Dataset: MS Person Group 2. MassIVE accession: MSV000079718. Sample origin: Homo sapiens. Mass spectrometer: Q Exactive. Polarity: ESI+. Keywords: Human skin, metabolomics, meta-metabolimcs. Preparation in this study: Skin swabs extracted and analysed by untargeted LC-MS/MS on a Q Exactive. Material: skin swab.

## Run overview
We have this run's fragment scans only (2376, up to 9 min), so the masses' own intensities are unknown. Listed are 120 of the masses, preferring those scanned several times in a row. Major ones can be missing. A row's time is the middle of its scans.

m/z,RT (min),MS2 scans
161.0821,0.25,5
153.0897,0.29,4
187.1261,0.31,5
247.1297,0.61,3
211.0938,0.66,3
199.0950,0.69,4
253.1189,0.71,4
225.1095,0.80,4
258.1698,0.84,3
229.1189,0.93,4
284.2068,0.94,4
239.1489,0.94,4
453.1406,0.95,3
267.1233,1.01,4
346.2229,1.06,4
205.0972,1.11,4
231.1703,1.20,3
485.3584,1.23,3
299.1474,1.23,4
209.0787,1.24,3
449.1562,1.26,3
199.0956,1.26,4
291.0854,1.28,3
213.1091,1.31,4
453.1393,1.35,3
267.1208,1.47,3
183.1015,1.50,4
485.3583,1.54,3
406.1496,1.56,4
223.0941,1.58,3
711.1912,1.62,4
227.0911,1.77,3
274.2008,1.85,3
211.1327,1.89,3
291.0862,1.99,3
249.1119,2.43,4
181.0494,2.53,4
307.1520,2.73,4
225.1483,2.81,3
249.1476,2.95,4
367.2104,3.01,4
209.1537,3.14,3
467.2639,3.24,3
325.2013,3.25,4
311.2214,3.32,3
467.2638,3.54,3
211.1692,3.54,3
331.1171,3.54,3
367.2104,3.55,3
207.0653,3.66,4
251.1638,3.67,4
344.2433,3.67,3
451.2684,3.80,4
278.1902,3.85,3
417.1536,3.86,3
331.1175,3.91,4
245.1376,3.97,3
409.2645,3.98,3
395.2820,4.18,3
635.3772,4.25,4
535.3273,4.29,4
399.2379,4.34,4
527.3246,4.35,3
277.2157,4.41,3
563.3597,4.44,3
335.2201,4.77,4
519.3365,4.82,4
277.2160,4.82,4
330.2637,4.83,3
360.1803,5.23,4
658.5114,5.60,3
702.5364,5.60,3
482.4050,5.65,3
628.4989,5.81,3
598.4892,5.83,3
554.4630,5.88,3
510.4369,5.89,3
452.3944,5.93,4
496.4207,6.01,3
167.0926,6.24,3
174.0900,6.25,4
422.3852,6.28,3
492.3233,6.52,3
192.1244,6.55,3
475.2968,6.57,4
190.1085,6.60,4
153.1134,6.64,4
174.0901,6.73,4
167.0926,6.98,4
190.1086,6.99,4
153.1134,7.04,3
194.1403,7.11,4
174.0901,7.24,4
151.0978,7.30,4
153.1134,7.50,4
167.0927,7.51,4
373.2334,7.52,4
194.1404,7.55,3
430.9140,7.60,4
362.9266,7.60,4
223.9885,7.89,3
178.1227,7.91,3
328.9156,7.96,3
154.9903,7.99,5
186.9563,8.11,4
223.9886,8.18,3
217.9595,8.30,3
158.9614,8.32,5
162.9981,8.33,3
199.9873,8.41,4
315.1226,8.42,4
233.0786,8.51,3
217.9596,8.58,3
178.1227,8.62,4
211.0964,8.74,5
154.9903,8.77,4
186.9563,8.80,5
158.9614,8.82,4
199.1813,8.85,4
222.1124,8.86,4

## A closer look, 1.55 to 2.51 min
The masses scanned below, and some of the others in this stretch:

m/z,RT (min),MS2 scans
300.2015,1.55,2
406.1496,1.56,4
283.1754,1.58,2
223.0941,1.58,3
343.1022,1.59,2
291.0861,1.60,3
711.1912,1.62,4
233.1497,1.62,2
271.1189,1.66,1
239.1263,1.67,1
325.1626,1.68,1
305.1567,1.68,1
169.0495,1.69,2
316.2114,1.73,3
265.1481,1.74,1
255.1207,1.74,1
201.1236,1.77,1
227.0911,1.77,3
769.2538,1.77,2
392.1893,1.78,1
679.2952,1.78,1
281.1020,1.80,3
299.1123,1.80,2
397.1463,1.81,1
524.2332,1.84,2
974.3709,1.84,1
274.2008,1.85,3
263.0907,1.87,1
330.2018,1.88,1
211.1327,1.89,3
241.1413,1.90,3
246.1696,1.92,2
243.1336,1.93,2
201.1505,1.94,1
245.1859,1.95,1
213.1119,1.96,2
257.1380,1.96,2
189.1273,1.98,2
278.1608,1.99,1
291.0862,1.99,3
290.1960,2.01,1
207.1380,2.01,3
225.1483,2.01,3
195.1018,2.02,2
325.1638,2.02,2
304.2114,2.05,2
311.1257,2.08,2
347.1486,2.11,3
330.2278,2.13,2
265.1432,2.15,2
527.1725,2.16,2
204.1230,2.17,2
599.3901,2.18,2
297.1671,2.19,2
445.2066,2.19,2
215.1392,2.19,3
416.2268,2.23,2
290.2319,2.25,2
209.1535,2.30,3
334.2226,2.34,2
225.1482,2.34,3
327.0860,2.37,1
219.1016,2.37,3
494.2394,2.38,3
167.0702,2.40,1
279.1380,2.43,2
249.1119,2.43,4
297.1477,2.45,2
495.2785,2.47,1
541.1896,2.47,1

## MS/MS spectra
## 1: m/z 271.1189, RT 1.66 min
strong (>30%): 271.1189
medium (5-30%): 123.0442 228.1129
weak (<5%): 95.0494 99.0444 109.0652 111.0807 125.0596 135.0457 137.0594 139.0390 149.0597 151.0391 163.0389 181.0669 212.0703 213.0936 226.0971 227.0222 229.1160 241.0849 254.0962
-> Ranked ion formulas (unconfirmed): C14H15N4O2+, score 0.75. Top candidate: [M+H]+ of C14H14N4O2. Assuming C14H15N4O2+: fragment formulas: 228.1129 C13H14N3O+, 123.0442 C7H7O2+. Losses from the precursor: HNCO to 228.1129, CH3NO to 226.0971.

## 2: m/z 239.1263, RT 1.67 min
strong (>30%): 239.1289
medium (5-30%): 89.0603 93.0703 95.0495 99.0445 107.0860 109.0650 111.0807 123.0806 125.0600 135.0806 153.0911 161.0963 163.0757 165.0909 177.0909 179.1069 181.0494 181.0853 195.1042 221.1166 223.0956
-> Ion formula probably C13H19O4+. The call may need more than this one scan. (p = 0.70)

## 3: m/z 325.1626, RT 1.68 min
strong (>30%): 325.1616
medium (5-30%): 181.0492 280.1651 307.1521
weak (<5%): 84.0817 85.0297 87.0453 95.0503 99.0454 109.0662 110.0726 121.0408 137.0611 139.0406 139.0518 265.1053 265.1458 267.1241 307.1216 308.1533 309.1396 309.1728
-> Assigned product ions: 307.1521 C15H24NaO5+, 265.1053 C12H18NaO5+. Likely formula C15H26O6 ([M+Na]+, ion C15H26NaO6+).

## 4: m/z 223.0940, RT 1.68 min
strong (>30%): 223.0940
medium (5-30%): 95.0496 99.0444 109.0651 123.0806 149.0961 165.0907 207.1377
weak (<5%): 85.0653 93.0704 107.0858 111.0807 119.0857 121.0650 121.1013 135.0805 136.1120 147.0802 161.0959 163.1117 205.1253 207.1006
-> Likely formula C10H16O4 ([M+Na]+, ion C10H16NaO4+). (p = 0.87)

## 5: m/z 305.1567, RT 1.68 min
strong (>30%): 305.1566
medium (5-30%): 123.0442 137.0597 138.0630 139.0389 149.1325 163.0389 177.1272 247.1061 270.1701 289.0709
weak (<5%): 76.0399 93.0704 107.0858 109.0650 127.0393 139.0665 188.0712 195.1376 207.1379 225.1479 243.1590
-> Tentatively Hexaethylene glycol, OCCOCCOCCOCCOCCOCCO (C12H26O7, [M+Na]+). Another ion of the same compound would help confirm this. (p = 0.54)

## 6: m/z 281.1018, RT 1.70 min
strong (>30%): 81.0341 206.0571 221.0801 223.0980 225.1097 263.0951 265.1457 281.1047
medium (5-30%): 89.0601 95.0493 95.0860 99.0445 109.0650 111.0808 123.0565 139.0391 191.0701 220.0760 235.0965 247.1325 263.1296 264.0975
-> Assigned product ions: 221.0801 C12H13O4+, 139.0391 C7H7O3+, 99.0445 C5H7O2+, 95.0860 C7H11+, 89.0601 C4H9O2+, 81.0341 C5H5O+. Likely formula C14H16O6 ([M+H]+, ion C14H17O6+).

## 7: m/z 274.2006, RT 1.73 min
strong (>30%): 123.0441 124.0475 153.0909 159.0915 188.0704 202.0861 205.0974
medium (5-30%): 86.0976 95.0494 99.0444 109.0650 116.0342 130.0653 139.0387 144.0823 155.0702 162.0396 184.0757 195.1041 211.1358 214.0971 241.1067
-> Fragments with one fitting formula: 159.0915 C10H11N2+, 116.0342 C4H6NO3+, 99.0444 C5H7O2+. Commonly read as 159.0915 (tryptophan immonium), though other structures fit.

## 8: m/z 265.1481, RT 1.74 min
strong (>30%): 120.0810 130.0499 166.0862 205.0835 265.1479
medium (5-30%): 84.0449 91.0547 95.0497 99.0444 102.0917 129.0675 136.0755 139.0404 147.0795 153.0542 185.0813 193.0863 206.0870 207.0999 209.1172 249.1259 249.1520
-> Fragments with one fitting formula: 120.0810 C8H10N+, 91.0547 C7H7+. Commonly read as 120.0810 (phenylalanine immonium), 91.0547 (benzyl or tropylium), though other structures fit.

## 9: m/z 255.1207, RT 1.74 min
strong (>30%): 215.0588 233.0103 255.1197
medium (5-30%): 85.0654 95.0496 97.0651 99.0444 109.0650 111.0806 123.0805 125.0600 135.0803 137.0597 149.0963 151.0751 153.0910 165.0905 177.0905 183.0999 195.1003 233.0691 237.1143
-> Losses from the precursor: C2H4O2 to 195.1003. Fragments with one fitting formula: 111.0806 C7H11O+, 99.0444 C5H7O2+, 97.0651 C6H9O+, 85.0654 C5H9O+.

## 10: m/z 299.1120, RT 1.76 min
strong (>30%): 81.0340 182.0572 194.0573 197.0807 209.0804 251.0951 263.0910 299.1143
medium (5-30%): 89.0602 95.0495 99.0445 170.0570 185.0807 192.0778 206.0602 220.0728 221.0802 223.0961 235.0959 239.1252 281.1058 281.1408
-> Losses from the precursor: 2 H2O to 263.0910, CH2O2 + H2O to 235.0959. Fragments with one fitting formula: 99.0445 C5H7O2+, 95.0495 C6H7O+, 89.0602 C4H9O2+, 81.0340 C5H5O+. Commonly read as 89.0602 (polyethylene glycol unit), though other structures fit.

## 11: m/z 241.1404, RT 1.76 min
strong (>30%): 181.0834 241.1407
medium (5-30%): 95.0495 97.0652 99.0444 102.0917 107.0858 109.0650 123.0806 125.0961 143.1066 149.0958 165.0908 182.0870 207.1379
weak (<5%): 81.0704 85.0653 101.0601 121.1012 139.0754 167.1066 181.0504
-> Ion formula probably C11H22NaO4+. (p = 0.59)

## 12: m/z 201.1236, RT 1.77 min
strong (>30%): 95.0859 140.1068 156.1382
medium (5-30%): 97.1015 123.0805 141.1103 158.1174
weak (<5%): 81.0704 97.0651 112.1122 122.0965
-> Ion formula probably C9H17N2O3+. The call may need more than this one scan. (p = 0.83)

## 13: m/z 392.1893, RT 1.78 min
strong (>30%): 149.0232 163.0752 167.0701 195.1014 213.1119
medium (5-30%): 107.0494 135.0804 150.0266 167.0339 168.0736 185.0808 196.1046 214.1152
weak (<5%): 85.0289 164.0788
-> Assigned product ions: 213.1119 C11H17O4+, 149.0232 C8H5O3+. Tentatively Dihydrosyringin, COc1cc(CCCO)cc(OC)c1OC1OC(CO)C(O)C(O)C1O or a related isomer (C17H26O9, [M+NH4]+). (p = 0.62) Likely class: Organooxygen compounds.

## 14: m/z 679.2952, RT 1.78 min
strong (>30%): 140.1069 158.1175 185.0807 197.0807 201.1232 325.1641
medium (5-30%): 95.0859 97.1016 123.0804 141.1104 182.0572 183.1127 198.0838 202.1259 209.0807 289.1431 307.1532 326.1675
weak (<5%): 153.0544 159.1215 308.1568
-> Fragments with one fitting formula: 97.1016 C7H13+, 95.0859 C7H11+.

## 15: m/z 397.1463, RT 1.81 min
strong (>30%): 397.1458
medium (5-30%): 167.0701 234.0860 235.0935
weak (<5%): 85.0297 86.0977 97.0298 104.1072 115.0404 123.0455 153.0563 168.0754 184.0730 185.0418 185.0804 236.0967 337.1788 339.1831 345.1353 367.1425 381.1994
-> Elutes with scan 13, and the two masses fit one molecule, C17H26O9, as [M+NH4]+ there and [M+Na]+ here. That would make the ion C17H26NaO9+.
Structure candidates for C17H26O9 [M+Na]+, most likely first:
  Dihydrosyringin, COc1cc(CCCO)cc(OC)c1OC1OC(CO)C(O)C(O)C1O 0.25
  other 0.75

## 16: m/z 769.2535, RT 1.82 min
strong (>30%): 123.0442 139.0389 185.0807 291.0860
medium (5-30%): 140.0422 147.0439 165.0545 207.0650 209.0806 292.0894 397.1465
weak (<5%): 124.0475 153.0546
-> Peaks explained: 291.0860 C15H15O6+, 185.0807 C9H13O4+, 139.0389 C7H7O3+, 123.0442 C7H7O2+. Ion formula probably C35H45O19+. (p = 0.67)

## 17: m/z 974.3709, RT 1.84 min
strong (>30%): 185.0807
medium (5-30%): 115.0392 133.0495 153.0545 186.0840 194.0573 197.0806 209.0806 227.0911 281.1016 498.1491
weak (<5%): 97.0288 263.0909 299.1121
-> Assigned product ions: 281.1016 C14H17O6+, 227.0911 C11H15O5+, 209.0806 C11H13O4+, 185.0807 C9H13O4+. Ion formula probably C40H64NO26+. (p = 0.67)

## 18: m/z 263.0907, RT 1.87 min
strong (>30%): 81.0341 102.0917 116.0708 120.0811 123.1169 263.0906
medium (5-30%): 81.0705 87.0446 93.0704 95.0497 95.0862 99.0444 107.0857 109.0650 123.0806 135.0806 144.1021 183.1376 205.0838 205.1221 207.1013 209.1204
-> Fragments with one fitting formula: 123.1169 C9H15+, 120.0811 C8H10N+, 116.0708 C5H10NO2+, 102.0917 C5H12NO+, 81.0341 C5H5O+. Commonly read as 120.0811 (phenylalanine immonium), though other structures fit.

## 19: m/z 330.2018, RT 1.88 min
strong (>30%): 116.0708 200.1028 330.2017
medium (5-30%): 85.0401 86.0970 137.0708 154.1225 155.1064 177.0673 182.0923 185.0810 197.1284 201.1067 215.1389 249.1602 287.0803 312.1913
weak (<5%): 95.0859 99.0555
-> Ion formula probably C15H28N3O5+. A better scan would help confirm this. (p = 0.73)

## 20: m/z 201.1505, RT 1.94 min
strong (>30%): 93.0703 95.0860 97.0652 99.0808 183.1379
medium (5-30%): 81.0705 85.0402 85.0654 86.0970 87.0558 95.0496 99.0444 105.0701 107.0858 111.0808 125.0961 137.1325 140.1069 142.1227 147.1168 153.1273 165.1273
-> Fragments with one fitting formula: 137.1325 C10H17+, 99.0808 C6H11O+, 97.0652 C6H9O+, 95.0860 C7H11+, 81.0705 C6H9+.

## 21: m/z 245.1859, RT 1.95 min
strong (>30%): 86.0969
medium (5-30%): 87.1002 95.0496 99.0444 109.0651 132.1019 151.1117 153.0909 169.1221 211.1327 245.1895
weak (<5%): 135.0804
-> Likely formula C12H24N2O3 ([M+H]+, ion C12H25N2O3+). (p = 0.99). Likely class: Carboxylic acids and derivatives.
Structure candidates for C12H24N2O3 [M+H]+, most likely first:
  H-Leu-Ile-OH, CCC(C)C(NC(=O)C(N)CC(C)C)C(=O)O 0.06
  Leucylleucine, CC(C)CC(N)C(=O)NC(CC(C)C)C(=O)O 0.05
  other 0.89

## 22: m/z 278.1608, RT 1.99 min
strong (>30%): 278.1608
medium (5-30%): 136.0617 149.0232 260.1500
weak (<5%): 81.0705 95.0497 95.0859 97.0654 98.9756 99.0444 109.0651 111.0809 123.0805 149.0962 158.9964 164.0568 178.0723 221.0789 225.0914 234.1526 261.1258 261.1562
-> Ranked ion formulas (unconfirmed): C13H20N5O2+, score 0.68. Top candidate: [M+H]+ of C13H19N5O2. Assuming C13H20N5O2+: assigned ions: 260.1500 C13H18N5O+, 136.0617 C5H6N5+, 109.0651 C7H9O+, 99.0444 C5H7O2+. Losses from the precursor: H2O to 260.1500.

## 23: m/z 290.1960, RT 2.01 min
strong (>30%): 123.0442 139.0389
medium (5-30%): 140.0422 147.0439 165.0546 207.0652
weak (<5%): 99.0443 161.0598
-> Ion formula probably C14H28NO5+. Another ion of the same compound would help confirm this. (p = 0.74)

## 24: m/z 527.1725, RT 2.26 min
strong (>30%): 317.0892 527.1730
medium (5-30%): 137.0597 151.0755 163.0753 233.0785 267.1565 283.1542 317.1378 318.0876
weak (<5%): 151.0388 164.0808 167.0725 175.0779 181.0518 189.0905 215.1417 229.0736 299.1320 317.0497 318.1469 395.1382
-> Assigned ions: 283.1542 C15H23O5+, 163.0753 C10H11O2+, 137.0597 C8H9O2+. Likely formula C22H32O13 ([M+Na]+, ion C22H32NaO13+). (p = 0.96).
Structure candidates for C22H32O13 [M+Na]+, most likely first:
  COc1cc(C=CCO)cc(OC)c1OC1OC(COC2OCC(O)(CO)C2O)C(O)C(O)C1O 0.17
  other 0.83

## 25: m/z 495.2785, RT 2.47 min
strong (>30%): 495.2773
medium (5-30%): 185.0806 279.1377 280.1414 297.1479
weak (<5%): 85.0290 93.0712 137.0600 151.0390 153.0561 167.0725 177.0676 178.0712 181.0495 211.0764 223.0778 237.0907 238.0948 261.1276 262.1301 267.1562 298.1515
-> Ion formula probably C21H44NaO11+. Another ion of the same compound would help confirm this.

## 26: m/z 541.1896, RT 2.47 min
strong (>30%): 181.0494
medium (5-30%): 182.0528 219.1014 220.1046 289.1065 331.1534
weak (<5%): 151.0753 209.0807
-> Ranked ion formulas (unconfirmed): C20H33N2O15+, score 0.12.

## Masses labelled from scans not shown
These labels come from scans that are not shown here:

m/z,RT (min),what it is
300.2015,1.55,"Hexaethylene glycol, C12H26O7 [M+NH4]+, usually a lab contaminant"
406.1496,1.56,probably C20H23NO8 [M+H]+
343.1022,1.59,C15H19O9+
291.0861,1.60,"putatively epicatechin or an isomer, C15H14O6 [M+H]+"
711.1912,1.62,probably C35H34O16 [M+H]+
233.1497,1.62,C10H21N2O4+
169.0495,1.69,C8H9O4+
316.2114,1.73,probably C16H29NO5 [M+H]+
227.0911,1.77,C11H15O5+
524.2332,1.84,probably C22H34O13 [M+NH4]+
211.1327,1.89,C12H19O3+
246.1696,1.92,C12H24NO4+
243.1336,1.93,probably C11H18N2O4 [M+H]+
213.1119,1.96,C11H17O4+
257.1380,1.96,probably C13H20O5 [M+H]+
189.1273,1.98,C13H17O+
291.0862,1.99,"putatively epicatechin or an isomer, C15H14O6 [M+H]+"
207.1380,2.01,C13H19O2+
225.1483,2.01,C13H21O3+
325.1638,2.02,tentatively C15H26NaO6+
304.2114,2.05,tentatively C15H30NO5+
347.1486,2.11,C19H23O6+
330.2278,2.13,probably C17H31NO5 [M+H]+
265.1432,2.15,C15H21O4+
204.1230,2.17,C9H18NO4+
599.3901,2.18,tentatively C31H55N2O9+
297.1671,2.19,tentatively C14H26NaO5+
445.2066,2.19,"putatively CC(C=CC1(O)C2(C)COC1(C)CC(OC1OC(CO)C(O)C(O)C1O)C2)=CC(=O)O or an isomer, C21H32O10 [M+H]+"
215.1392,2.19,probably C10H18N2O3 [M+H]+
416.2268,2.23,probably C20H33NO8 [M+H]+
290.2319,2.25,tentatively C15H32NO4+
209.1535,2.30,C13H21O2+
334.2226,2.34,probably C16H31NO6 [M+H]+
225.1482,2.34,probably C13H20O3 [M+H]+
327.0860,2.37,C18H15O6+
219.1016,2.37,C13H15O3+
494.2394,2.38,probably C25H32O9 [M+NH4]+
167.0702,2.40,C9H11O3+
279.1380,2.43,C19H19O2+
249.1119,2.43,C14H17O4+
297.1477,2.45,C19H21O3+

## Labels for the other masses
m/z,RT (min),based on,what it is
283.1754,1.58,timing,"probably [M+H]+ of the molecule that gives 300.2015 (Hexaethylene glycol), usually a lab contaminant"
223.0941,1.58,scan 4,probably C10H16O4 [M+Na]+
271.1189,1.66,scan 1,not assigned
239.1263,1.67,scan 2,tentatively C13H19O4+
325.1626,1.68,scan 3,probably C15H26O6 [M+Na]+
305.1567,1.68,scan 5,"tentatively Hexaethylene glycol, C12H26O7 [M+Na]+, usually a lab contaminant"
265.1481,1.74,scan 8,not assigned
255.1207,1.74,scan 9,not assigned
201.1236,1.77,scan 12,tentatively C9H17N2O3+
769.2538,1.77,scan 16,tentatively C35H45O19+
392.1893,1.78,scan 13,"tentatively Dihydrosyringin or an isomer, C17H26O9 [M+NH4]+"
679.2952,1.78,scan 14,not assigned
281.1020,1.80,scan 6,probably C14H16O6 [M+H]+
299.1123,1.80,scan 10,not assigned
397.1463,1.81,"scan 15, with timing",probably [M+Na]+ of the molecule that gives 392.1893 (tentatively Dihydrosyringin or an isomer)
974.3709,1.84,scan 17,tentatively C40H64NO26+
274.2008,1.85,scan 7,not assigned
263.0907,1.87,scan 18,not assigned
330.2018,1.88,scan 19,tentatively C15H28N3O5+
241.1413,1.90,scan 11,tentatively C11H22NaO4+
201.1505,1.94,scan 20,not assigned
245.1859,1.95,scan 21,probably C12H24N2O3 [M+H]+
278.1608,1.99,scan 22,not assigned
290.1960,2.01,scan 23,tentatively C14H28NO5+
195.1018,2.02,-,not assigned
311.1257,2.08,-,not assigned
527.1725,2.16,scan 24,probably C22H32O13 [M+Na]+
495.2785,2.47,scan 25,tentatively C21H44NaO11+
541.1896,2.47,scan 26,not assigned

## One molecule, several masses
- At 1.55 min, 2 masses probably come from one molecule, Hexaethylene glycol (C12H26O7), usually a lab contaminant: 300.2015 [M+NH4]+ and 283.1754 [M+H]+.
- At 1.78 min, 2 masses probably come from one molecule, tentatively Dihydrosyringin or an isomer (C17H26O9): 392.1893 [M+NH4]+ and 397.1463 [M+Na]+.